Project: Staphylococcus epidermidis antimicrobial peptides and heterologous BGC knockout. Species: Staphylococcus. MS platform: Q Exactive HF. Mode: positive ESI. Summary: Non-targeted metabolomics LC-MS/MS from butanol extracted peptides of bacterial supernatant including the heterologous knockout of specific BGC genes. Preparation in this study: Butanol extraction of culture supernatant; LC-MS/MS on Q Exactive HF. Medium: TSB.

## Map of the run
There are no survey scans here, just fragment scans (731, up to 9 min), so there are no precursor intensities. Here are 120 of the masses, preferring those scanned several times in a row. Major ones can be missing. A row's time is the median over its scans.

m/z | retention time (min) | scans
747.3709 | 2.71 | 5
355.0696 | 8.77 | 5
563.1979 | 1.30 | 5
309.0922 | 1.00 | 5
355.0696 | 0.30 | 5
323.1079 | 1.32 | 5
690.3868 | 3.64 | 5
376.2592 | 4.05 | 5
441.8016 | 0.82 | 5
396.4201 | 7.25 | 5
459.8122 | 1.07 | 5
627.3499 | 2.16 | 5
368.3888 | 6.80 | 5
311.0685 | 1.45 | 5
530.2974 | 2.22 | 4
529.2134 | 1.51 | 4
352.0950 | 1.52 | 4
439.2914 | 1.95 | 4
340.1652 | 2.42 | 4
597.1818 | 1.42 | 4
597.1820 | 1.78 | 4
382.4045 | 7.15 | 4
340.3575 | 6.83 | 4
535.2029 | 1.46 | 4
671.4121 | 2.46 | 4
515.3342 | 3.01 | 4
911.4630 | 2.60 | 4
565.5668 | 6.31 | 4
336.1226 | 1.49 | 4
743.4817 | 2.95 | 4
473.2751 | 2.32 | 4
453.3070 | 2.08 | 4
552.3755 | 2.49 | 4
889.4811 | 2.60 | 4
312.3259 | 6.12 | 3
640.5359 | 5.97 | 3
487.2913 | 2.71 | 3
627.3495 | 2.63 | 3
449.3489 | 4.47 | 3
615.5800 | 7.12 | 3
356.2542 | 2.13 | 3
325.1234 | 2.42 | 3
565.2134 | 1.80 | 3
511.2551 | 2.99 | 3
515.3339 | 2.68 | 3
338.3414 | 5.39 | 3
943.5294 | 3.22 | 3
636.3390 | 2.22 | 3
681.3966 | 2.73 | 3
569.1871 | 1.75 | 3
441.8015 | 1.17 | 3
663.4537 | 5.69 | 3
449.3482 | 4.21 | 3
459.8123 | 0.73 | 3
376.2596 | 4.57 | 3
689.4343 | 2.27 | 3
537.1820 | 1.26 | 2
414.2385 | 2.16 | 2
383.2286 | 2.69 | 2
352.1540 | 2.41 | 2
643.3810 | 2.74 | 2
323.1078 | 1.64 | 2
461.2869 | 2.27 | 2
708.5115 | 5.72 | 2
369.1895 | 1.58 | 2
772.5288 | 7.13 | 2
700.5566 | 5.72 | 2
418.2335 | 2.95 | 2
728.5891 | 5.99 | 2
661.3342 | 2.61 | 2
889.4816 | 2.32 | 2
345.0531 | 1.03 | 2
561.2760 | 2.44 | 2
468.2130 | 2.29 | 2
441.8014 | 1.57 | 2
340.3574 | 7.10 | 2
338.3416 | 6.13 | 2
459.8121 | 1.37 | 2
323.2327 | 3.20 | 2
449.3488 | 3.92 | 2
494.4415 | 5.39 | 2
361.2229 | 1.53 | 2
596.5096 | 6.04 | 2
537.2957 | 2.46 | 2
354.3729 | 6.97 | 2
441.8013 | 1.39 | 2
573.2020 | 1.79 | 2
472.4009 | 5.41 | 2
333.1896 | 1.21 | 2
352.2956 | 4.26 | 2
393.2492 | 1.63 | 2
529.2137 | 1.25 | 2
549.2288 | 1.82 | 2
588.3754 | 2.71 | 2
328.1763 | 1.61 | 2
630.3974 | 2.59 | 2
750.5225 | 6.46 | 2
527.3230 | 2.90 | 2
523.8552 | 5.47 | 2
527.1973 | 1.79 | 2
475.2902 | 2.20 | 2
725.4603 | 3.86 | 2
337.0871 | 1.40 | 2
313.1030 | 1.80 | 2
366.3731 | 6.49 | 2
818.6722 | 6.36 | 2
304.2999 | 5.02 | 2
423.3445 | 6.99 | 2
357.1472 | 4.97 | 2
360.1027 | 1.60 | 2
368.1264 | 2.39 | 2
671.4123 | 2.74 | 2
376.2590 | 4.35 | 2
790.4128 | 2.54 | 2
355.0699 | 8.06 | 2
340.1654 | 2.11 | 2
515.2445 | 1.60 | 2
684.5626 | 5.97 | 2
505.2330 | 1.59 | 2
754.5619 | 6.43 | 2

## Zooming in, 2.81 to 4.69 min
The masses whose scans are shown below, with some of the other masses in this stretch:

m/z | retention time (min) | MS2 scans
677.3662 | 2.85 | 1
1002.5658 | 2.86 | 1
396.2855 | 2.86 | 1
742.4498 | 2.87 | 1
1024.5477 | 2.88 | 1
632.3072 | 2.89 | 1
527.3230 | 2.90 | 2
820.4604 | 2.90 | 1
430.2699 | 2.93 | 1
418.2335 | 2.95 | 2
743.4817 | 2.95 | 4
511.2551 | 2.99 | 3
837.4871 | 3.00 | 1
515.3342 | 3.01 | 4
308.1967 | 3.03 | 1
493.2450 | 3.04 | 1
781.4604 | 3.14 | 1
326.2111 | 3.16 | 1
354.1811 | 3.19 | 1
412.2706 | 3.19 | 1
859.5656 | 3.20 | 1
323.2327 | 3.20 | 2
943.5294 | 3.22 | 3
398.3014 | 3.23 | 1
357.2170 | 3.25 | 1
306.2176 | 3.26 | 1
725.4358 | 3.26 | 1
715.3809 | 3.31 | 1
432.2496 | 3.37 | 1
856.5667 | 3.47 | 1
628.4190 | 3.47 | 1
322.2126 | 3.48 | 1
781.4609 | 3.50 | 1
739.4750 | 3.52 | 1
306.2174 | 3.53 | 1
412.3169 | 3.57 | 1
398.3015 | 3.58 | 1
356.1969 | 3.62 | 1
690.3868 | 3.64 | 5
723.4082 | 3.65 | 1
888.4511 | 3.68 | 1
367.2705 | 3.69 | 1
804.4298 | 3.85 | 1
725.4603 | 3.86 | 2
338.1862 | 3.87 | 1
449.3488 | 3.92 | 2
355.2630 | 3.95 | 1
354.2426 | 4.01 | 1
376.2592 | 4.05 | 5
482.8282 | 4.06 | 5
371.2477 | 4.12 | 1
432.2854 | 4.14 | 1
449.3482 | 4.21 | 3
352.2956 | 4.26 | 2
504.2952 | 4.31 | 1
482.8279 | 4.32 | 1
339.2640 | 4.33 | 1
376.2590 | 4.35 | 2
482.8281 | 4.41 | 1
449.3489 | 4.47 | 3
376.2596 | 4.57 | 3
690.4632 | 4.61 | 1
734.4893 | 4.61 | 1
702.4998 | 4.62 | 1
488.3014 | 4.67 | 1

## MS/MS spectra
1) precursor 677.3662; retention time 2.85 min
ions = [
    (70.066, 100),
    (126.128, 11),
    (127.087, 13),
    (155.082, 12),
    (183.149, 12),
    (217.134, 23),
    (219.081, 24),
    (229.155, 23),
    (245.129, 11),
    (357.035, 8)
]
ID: Ion formula C36H49N6O7+; adduct and structure open.
Peaks:
- 70.066: C4H8N+
- 126.128: C8H16N+
- 127.087: C6H11N2O+
- 155.082: C7H11N2O2+
- 183.149: C10H19N2O+
- 217.134: C13H17N2O+
- 219.081: C16H11O+
- 229.155: C11H21N2O3+
- 245.129: C14H17N2O2+

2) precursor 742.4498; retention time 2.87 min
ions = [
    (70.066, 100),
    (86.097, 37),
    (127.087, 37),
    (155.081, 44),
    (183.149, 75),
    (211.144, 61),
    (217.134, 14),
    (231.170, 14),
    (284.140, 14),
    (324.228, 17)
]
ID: C38H60N7O8+; most likely C38H59N7O8 as [M+H]+. No structure assigned.
Structure candidates for C38H59N7O8 [M+H]+, most likely first:
- CCC(C)C(NC(=O)C(NC(=O)C1CCCN1C(=O)C(Cc1ccccc1)NC(=O)C1CCCN1C(=O)CN)C(C)CC)C(=O)NC(C(=O)O)C(C)C (0.48)
- CCC(C)C(NC(=O)C1CCCN1C(=O)C(Cc1ccccc1)NC(=O)C1CCCN1C(=O)CN)C(=O)NC(CC(C)C)C(=O)NC(C(=O)O)C(C)C (0.12)
- something else (0.40)
Peaks:
- 70.066: C4H8N+
- 86.097: C5H12N+
- 127.087: C6H11N2O+
- 155.081: C7H11N2O2+
- 183.149: C10H19N2O+
- 211.144: C11H19N2O2+
- 217.134: C13H17N2O+
- 231.170: C11H23N2O3+
- 284.140: C16H18N3O2+
- 324.228: C17H30N3O3+

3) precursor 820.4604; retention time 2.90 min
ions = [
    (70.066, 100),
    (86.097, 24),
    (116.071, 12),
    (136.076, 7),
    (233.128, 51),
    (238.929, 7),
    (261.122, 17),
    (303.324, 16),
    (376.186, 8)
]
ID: Low-mass fragments fit 136.076 C8H10NO+, 116.071 C5H10NO2+, 86.097 C5H12N+, 70.066 C4H8N+. Often a marker: 86.097 (leucine or isoleucine immonium), 70.066 (proline immonium); isomers are possible.

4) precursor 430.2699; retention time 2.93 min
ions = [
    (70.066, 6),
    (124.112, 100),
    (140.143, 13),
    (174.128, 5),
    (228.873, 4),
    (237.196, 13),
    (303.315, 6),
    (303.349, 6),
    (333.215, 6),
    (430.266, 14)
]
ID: Ion formula C24H36N3O4+; adduct and structure open.
Peaks:
- 70.066: C4H8N+
- 124.112: C8H14N+
- 140.143: C9H18N+
- 174.128: C12H16N+
- 430.266: C24H36N3O4+ precursor

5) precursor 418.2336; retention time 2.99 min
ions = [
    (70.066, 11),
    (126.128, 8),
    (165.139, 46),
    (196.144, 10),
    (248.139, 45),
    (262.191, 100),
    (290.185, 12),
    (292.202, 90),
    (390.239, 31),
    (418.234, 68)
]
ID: Precursor loses CO to 390.239. Low-mass fragments fit 70.066 C4H8N+.

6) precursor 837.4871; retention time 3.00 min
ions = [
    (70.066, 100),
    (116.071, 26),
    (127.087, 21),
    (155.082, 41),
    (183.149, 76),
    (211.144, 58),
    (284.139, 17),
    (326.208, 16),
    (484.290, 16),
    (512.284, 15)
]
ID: Low-mass fragments fit 155.082 C7H11N2O2+, 127.087 C6H11N2O+, 116.071 C5H10NO2+, 70.066 C4H8N+. Often a marker: 70.066 (proline immonium); isomers are possible.

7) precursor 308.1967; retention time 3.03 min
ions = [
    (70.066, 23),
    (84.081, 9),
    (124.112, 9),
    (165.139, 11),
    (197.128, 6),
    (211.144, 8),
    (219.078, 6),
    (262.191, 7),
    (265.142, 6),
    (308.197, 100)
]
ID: C16H26N3O3+; most likely C16H25N3O3 as [M+H]+. No structure assigned.
Peaks:
- 70.066: C4H8N+
- 84.081: C5H10N+
- 124.112: C8H14N+ loss of C8H12N2O3
- 165.139: C10H17N2+ loss of C6H9NO3
- 197.128: C10H17N2O2+ loss of C6H9NO
- 211.144: C11H19N2O2+ loss of C5H7NO
- 262.191: C15H24N3O+ loss of CH2O2
- 308.197: C16H26N3O3+ precursor

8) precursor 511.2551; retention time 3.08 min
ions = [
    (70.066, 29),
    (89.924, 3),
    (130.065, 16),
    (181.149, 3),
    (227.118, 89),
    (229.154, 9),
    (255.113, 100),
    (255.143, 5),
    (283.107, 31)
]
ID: C27H35N4O6+; most likely C27H34N4O6 as [M+H]+. No structure assigned.
Peaks:
- 70.066: C4H8N+
- 130.065: C9H8N+
- 227.118: C14H15N2O+
- 255.113: C15H15N2O2+

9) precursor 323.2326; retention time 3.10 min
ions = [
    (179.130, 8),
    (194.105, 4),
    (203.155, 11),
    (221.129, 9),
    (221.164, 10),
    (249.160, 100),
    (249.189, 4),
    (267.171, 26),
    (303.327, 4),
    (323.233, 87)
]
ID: Best ion formula, uncertain: C18H31N2O3+.
Peaks:
- 203.155: C13H19N2+ loss of C5H12O3
- 221.129: C12H17N2O2+ loss of C6H14O
- 249.160: C14H21N2O2+ loss of C4H10O
- 267.171: C14H23N2O3+ loss of C4H8
- 323.233: C18H31N2O3+ precursor

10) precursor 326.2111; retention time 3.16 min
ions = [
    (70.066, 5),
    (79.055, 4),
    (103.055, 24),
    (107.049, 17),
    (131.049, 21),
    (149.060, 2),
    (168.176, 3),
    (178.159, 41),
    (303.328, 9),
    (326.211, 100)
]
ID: Ion formula C21H28NO2+; adduct and structure open.
Peaks:
- 70.066: C4H8N+
- 79.055: C6H7+
- 103.055: C8H7+
- 107.049: C7H7O+
- 131.049: C9H7O+ loss of C12H21NO
- 149.060: C9H9O2+ loss of C12H19N
- 168.176: C11H22N+ loss of C10H6O2
- 178.159: C12H20N+ loss of C9H8O2
- 326.211: C21H28NO2+ precursor

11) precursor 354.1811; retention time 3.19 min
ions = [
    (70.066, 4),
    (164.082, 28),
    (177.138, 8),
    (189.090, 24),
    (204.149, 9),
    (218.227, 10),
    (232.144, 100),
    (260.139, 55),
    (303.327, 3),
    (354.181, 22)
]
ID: C20H24N3O3+; most likely C20H23N3O3 as [M+H]+. No structure assigned.
Peaks:
- 164.082: C8H10N3O+ loss of C12H14O2
- 177.138: C11H17N2+ loss of C9H7NO3
- 189.090: C10H11N3O+•
- 204.149: C12H18N3+ loss of C8H6O3
- 232.144: C13H18N3O+ loss of C7H6O2
- 260.139: C14H18N3O2+ loss of C6H6O
- 354.181: C20H24N3O3+ precursor

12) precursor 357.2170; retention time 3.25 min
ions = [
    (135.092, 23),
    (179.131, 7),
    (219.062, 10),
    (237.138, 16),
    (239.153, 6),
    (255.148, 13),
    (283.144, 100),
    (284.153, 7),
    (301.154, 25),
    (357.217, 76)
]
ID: C21H29N2O3+; most likely C21H28N2O3 as [M+H]+. No structure assigned.
Peaks:
- 135.092: C8H11N2+
- 283.144: C17H19N2O2+ loss of C4H10O
- 357.217: C21H29N2O3+ precursor

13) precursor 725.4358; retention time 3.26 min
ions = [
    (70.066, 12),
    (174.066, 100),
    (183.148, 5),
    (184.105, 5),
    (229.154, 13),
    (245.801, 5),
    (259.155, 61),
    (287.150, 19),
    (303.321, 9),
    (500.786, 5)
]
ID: Low-mass fragments fit 174.066 C9H8N3O+, 70.066 C4H8N+.

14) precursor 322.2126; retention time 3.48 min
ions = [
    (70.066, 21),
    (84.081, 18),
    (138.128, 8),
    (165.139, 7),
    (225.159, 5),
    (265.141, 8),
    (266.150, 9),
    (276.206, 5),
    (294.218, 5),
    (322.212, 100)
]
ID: Ion formula C17H28N3O3+; adduct and structure open.
Peaks:
- 70.066: C4H8N+
- 84.081: C5H10N+
- 138.128: C9H16N+ loss of C8H12N2O3
- 165.139: C10H17N2+ loss of C7H11NO3
- 294.218: C16H28N3O2+ loss of CO
- 322.212: C17H28N3O3+ precursor

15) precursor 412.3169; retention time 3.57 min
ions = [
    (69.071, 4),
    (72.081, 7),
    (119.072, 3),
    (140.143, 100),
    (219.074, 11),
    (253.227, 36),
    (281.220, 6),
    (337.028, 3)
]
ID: Ion formula C22H42N3O4+; adduct and structure open.
Peaks:
- 72.081: C4H10N+
- 140.143: C9H18N+

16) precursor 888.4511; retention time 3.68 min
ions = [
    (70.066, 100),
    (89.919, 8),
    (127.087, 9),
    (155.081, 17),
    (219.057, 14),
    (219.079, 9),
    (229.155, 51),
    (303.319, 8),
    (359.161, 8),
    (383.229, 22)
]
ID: Low-mass fragments fit 127.087 C6H11N2O+, 70.066 C4H8N+. Often a marker: 70.066 (proline immonium); isomers are possible.

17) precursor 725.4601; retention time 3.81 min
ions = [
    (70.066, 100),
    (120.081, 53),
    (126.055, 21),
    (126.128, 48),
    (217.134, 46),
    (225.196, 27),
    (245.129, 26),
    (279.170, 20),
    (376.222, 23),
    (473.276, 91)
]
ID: Low-mass fragments fit 126.128 C8H16N+, 126.055 C6H8NO2+, 120.081 C8H10N+, 70.066 C4H8N+. Often a marker: 120.081 (phenylalanine immonium), 70.066 (proline immonium); isomers are possible.

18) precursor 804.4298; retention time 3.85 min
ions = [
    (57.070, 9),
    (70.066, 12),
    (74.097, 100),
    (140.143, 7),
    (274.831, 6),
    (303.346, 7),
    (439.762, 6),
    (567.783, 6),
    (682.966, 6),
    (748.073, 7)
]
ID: Low-mass fragments fit 140.143 C9H18N+, 74.097 C4H12N+, 57.070 C4H9+.

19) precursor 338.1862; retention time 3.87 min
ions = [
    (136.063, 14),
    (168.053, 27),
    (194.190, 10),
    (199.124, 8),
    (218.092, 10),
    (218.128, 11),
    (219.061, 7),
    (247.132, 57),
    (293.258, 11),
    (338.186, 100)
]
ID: Best ion formula, uncertain: C20H24N3O2+.
Peaks:
- 136.063: C7H8N2O+•
- 199.124: C13H15N2+ loss of C7H9NO2
- 218.092: C11H12N3O2+ loss of C9H12
- 247.132: C13H17N3O2+•
- 338.186: C20H24N3O2+ precursor

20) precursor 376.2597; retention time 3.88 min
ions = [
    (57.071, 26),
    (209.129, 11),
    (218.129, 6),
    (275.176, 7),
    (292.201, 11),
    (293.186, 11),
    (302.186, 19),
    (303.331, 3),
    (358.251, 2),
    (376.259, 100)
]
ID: [M+H]+ of C21H33N3O3, probably CC(C)(C)C(=O)Nc1cc(NC(=O)C(C)(C)C)cc(NC(=O)C(C)(C)C)c1. Class: Benzene and substituted derivatives.
Structure candidates for C21H33N3O3 [M+H]+, most likely first:
- CC(C)(C)C(=O)Nc1cc(NC(=O)C(C)(C)C)cc(NC(=O)C(C)(C)C)c1 (0.74)
- something else (0.26)
Peaks:
- 57.071: C4H9+
- 209.129: C11H17N2O2+ loss of C10H17NO
- 218.129: C12H16N3O+ loss of C9H18O2
- 275.176: C16H23N2O2+ loss of C5H11NO
- 376.259: C21H34N3O3+ precursor

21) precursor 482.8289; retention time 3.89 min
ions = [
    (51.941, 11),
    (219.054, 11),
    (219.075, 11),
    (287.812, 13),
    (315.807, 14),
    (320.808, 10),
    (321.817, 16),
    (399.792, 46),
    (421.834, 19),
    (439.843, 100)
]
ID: Likely inorganic or metal-containing ion.

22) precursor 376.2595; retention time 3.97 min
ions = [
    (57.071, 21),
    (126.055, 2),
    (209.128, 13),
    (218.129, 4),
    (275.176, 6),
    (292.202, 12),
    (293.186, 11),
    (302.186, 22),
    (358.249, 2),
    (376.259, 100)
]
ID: Ion formula C21H34N3O3+; adduct and structure open.
Peaks:
- 57.071: C4H9+
- 126.055: C6H8NO2+
- 209.128: C11H17N2O2+ loss of C10H17NO
- 218.129: C12H16N3O+ loss of C9H18O2
- 275.176: C16H23N2O2+ loss of C5H11NO
- 358.249: C21H32N3O2+ loss of H2O
- 376.259: C21H34N3O3+ precursor

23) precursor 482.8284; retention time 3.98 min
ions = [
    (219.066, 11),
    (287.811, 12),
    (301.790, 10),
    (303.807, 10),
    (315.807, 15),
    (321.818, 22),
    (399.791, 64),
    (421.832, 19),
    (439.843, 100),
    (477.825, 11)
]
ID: Likely inorganic or metal-containing ion.

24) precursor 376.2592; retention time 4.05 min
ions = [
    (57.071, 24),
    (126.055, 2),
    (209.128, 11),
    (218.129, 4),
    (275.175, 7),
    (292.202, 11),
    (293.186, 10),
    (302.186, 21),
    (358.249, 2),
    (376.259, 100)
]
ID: [M+H]+ of C21H33N3O3, probably CC(C)(C)C(=O)Nc1cc(NC(=O)C(C)(C)C)cc(NC(=O)C(C)(C)C)c1.

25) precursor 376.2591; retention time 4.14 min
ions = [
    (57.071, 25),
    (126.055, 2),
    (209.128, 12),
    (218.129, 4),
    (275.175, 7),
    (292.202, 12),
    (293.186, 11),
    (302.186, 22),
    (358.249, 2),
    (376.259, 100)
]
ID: [M+H]+ of C21H33N3O3, probably CC(C)(C)C(=O)Nc1cc(NC(=O)C(C)(C)C)cc(NC(=O)C(C)(C)C)c1. Class: Benzene and substituted derivatives.
Structure candidates for C21H33N3O3 [M+H]+, most likely first:
- CC(C)(C)C(=O)Nc1cc(NC(=O)C(C)(C)C)cc(NC(=O)C(C)(C)C)c1 (0.75)
- something else (0.25)
Peaks:
- 57.071: C4H9+
- 126.055: C6H8NO2+
- 209.128: C11H17N2O2+ loss of C10H17NO
- 218.129: C12H16N3O+ loss of C9H18O2
- 275.175: C16H23N2O2+ loss of C5H11NO
- 292.202: C16H26N3O2+ loss of C5H8O
- 293.186: C16H25N2O3+ loss of C5H9N
- 302.186: C17H24N3O2+ loss of C4H10O
- 358.249: C21H32N3O2+ loss of H2O
- 376.259: C21H34N3O3+ precursor

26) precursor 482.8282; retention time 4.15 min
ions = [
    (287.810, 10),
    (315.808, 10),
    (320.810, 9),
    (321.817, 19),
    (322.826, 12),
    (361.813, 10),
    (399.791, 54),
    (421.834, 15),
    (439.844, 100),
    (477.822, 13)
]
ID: Likely inorganic or metal-containing ion.

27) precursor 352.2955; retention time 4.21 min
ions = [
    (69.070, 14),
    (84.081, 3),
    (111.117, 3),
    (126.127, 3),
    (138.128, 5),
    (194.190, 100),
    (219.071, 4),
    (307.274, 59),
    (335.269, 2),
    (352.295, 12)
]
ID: Ion formula C20H38N3O2+; adduct and structure open.
Peaks:
- 69.070: C5H9+
- 138.128: C9H16N+
- 194.190: C13H24N+ loss of C7H14N2O2
- 307.274: C19H35N2O+ loss of CH3NO
- 352.295: C20H38N3O2+ precursor

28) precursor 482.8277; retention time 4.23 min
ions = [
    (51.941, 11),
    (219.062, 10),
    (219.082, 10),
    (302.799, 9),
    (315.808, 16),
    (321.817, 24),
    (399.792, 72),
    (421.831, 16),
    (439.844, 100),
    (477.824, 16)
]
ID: Likely inorganic or metal-containing ion.

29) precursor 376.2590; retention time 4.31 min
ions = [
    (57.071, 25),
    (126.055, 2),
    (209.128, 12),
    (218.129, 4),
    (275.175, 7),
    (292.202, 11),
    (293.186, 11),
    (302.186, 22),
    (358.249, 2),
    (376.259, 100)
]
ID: [M+H]+ of C21H33N3O3, probably CC(C)(C)C(=O)Nc1cc(NC(=O)C(C)(C)C)cc(NC(=O)C(C)(C)C)c1.
Structure candidates for C21H33N3O3 [M+H]+, most likely first:
- CC(C)(C)C(=O)Nc1cc(NC(=O)C(C)(C)C)cc(NC(=O)C(C)(C)C)c1 (0.75)
- something else (0.25)
Peaks:
- 57.071: C4H9+
- 126.055: C6H8NO2+
- 209.128: C11H17N2O2+ loss of C10H17NO
- 218.129: C12H16N3O+ loss of C9H18O2
- 275.175: C16H23N2O2+ loss of C5H11NO
- 292.202: C16H26N3O2+ loss of C5H8O
- 293.186: C16H25N2O3+ loss of C5H9N
- 302.186: C17H24N3O2+ loss of C4H10O
- 358.249: C21H32N3O2+ loss of H2O
- 376.259: C21H34N3O3+ precursor

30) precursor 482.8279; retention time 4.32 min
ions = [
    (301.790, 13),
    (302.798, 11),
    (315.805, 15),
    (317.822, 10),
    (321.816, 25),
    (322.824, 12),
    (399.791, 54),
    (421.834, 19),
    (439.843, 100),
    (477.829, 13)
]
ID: Likely inorganic or metal-containing ion.

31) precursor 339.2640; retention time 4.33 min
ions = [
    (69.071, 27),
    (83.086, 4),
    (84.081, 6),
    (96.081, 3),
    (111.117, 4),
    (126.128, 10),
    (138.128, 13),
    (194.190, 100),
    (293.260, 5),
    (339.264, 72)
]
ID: Ion formula C19H35N2O3+; adduct and structure open.
Peaks:
- 69.071: C5H9+
- 83.086: C6H11+
- 84.081: C5H10N+
- 111.117: C8H15+
- 126.128: C8H16N+
- 138.128: C9H16N+
- 194.190: C13H24N+ loss of C6H11NO3
- 293.260: C18H33N2O+ loss of CH2O2
- 339.264: C19H35N2O3+ precursor

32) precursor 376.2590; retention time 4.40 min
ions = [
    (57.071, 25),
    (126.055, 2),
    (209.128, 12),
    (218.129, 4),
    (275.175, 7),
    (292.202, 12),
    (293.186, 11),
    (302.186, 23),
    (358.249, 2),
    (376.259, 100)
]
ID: [M+H]+ of C21H33N3O3, probably CC(C)(C)C(=O)Nc1cc(NC(=O)C(C)(C)C)cc(NC(=O)C(C)(C)C)c1. Class: Benzene and substituted derivatives.
Structure candidates for C21H33N3O3 [M+H]+, most likely first:
- CC(C)(C)C(=O)Nc1cc(NC(=O)C(C)(C)C)cc(NC(=O)C(C)(C)C)c1 (0.75)
- something else (0.25)
Peaks:
- 57.071: C4H9+
- 126.055: C6H8NO2+
- 209.128: C11H17N2O2+ loss of C10H17NO
- 218.129: C12H16N3O+ loss of C9H18O2
- 275.175: C16H23N2O2+ loss of C5H11NO
- 292.202: C16H26N3O2+ loss of C5H8O
- 358.249: C21H32N3O2+ loss of H2O
- 376.259: C21H34N3O3+ precursor

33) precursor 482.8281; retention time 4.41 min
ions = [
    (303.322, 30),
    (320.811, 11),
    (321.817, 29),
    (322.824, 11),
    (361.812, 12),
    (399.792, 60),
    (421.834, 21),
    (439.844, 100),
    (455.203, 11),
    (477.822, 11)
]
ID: Likely inorganic or metal-containing ion.

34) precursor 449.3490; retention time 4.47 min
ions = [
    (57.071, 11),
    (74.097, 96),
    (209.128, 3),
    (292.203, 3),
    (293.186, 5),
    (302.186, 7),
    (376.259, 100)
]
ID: Low-mass fragments fit 74.097 C4H12N+. Ranked ion formulas (unconfirmed): C25H45N4O3+, score 0.25.

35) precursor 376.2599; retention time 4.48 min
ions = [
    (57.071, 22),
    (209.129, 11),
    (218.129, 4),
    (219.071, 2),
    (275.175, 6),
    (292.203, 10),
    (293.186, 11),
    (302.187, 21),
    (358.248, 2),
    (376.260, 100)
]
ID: [M+H]+ of C21H33N3O3, probably CC(C)(C)C(=O)Nc1cc(NC(=O)C(C)(C)C)cc(NC(=O)C(C)(C)C)c1.
Structure candidates for C21H33N3O3 [M+H]+, most likely first:
- CC(C)(C)C(=O)Nc1cc(NC(=O)C(C)(C)C)cc(NC(=O)C(C)(C)C)c1 (0.74)
- something else (0.26)
Peaks:
- 57.071: C4H9+
- 209.129: C11H17N2O2+ loss of C10H17NO
- 218.129: C12H16N3O+ loss of C9H18O2
- 275.175: C16H23N2O2+ loss of C5H11NO
- 292.203: C16H26N3O2+ loss of C5H8O
- 293.186: C16H25N2O3+ loss of C5H9N
- 302.187: C17H24N3O2+ loss of C4H10O
- 376.260: C21H34N3O3+ precursor

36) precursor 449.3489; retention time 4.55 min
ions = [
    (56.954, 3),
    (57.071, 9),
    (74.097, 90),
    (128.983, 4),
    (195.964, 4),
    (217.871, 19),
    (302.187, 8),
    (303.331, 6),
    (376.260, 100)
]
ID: Low-mass fragments fit 74.097 C4H12N+. Ranked ion formulas (unconfirmed): C25H45N4O3+, score 0.27.

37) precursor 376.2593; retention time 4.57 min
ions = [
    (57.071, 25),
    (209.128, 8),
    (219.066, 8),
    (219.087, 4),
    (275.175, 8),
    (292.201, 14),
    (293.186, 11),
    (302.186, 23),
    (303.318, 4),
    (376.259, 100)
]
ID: [M+H]+ of C21H33N3O3, probably CC(C)(C)C(=O)Nc1cc(NC(=O)C(C)(C)C)cc(NC(=O)C(C)(C)C)c1.

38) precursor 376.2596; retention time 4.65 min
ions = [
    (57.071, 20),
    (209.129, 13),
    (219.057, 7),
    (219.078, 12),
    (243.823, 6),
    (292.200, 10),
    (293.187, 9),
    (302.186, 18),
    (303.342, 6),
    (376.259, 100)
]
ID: [M+H]+ of C21H33N3O3, probably CC(C)(C)C(=O)Nc1cc(NC(=O)C(C)(C)C)cc(NC(=O)C(C)(C)C)c1.
Structure candidates for C21H33N3O3 [M+H]+, most likely first:
- CC(C)(C)C(=O)Nc1cc(NC(=O)C(C)(C)C)cc(NC(=O)C(C)(C)C)c1 (0.70)
- something else (0.30)
Peaks:
- 57.071: C4H9+
- 209.129: C11H17N2O2+ loss of C10H17NO
- 219.078: C11H11N2O3+ loss of C10H23N
- 293.187: C16H25N2O3+ loss of C5H9N
- 376.259: C21H34N3O3+ precursor

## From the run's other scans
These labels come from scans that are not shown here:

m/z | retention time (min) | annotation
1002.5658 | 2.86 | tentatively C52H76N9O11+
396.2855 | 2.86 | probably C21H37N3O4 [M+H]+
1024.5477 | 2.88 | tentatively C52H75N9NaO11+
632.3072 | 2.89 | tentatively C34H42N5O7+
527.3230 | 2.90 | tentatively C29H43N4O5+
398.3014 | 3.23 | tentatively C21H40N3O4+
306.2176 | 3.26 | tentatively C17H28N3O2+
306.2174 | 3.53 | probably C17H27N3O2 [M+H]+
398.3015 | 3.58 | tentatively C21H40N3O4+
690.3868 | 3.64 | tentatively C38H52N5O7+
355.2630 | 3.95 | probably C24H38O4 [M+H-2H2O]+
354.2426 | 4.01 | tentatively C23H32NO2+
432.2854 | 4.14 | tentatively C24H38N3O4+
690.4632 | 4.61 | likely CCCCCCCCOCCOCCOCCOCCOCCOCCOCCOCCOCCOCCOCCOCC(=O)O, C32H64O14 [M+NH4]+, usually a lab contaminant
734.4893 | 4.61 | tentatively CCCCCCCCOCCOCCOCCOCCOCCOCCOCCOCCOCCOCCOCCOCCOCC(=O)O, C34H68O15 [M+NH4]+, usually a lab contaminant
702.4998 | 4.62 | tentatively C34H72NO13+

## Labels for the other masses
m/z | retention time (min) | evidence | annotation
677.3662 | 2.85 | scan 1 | C36H49N6O7+
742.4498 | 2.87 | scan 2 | probably C38H59N7O8 [M+H]+
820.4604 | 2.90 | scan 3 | not assigned
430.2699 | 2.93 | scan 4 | C24H36N3O4+
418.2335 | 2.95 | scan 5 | not assigned
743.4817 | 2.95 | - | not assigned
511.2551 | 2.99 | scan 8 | probably C27H34N4O6 [M+H]+
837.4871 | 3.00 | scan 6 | not assigned
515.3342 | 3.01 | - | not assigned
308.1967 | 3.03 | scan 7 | probably C16H25N3O3 [M+H]+
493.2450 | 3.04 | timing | probably [M+H-H2O]+ of the molecule that gives 511.2551 (C27H34N4O6)
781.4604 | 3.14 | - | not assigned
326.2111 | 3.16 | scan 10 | C21H28NO2+
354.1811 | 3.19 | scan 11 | probably C20H23N3O3 [M+H]+
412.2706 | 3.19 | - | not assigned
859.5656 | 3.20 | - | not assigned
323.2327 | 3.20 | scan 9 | tentatively C18H31N2O3+
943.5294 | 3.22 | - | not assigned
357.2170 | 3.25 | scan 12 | probably C21H28N2O3 [M+H]+
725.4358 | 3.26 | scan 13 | not assigned
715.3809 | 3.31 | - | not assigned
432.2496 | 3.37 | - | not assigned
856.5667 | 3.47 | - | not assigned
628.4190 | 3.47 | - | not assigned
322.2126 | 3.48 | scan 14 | C17H28N3O3+
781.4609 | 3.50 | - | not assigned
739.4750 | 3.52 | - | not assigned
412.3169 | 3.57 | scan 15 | C22H42N3O4+
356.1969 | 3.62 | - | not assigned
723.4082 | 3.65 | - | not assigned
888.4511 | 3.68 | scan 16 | not assigned
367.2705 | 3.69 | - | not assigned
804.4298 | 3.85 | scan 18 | not assigned
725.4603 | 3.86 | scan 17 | not assigned
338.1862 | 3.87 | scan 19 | tentatively C20H24N3O2+
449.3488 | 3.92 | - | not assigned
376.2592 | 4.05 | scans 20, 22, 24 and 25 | likely CC(C)(C)C(=O)Nc1cc(NC(=O)C(C)(C)C)cc(NC(=O)C(C)(C)C)c1, C21H33N3O3 [M+H]+, usually a lab contaminant
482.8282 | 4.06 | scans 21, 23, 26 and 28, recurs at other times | probably an inorganic or metal-containing ion (perhaps background, or a peak's tail)
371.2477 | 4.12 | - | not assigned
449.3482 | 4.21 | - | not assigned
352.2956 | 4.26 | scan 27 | C20H38N3O2+
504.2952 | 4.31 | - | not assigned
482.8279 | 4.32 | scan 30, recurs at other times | probably an inorganic or metal-containing ion (perhaps background, or a peak's tail)
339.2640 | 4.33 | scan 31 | C19H35N2O3+
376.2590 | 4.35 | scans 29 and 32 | likely CC(C)(C)C(=O)Nc1cc(NC(=O)C(C)(C)C)cc(NC(=O)C(C)(C)C)c1, C21H33N3O3 [M+H]+, usually a lab contaminant
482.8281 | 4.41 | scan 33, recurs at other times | probably an inorganic or metal-containing ion (perhaps background, or a peak's tail)
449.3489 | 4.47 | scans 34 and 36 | not assigned
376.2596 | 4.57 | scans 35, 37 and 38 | likely CC(C)(C)C(=O)Nc1cc(NC(=O)C(C)(C)C)cc(NC(=O)C(C)(C)C)c1, C21H33N3O3 [M+H]+, usually a lab contaminant
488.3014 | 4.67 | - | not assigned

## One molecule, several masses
- At 2.99 min, 2 masses probably come from one molecule, C27H34N4O6: 511.2551 [M+H]+ and 493.2450 [M+H-H2O]+.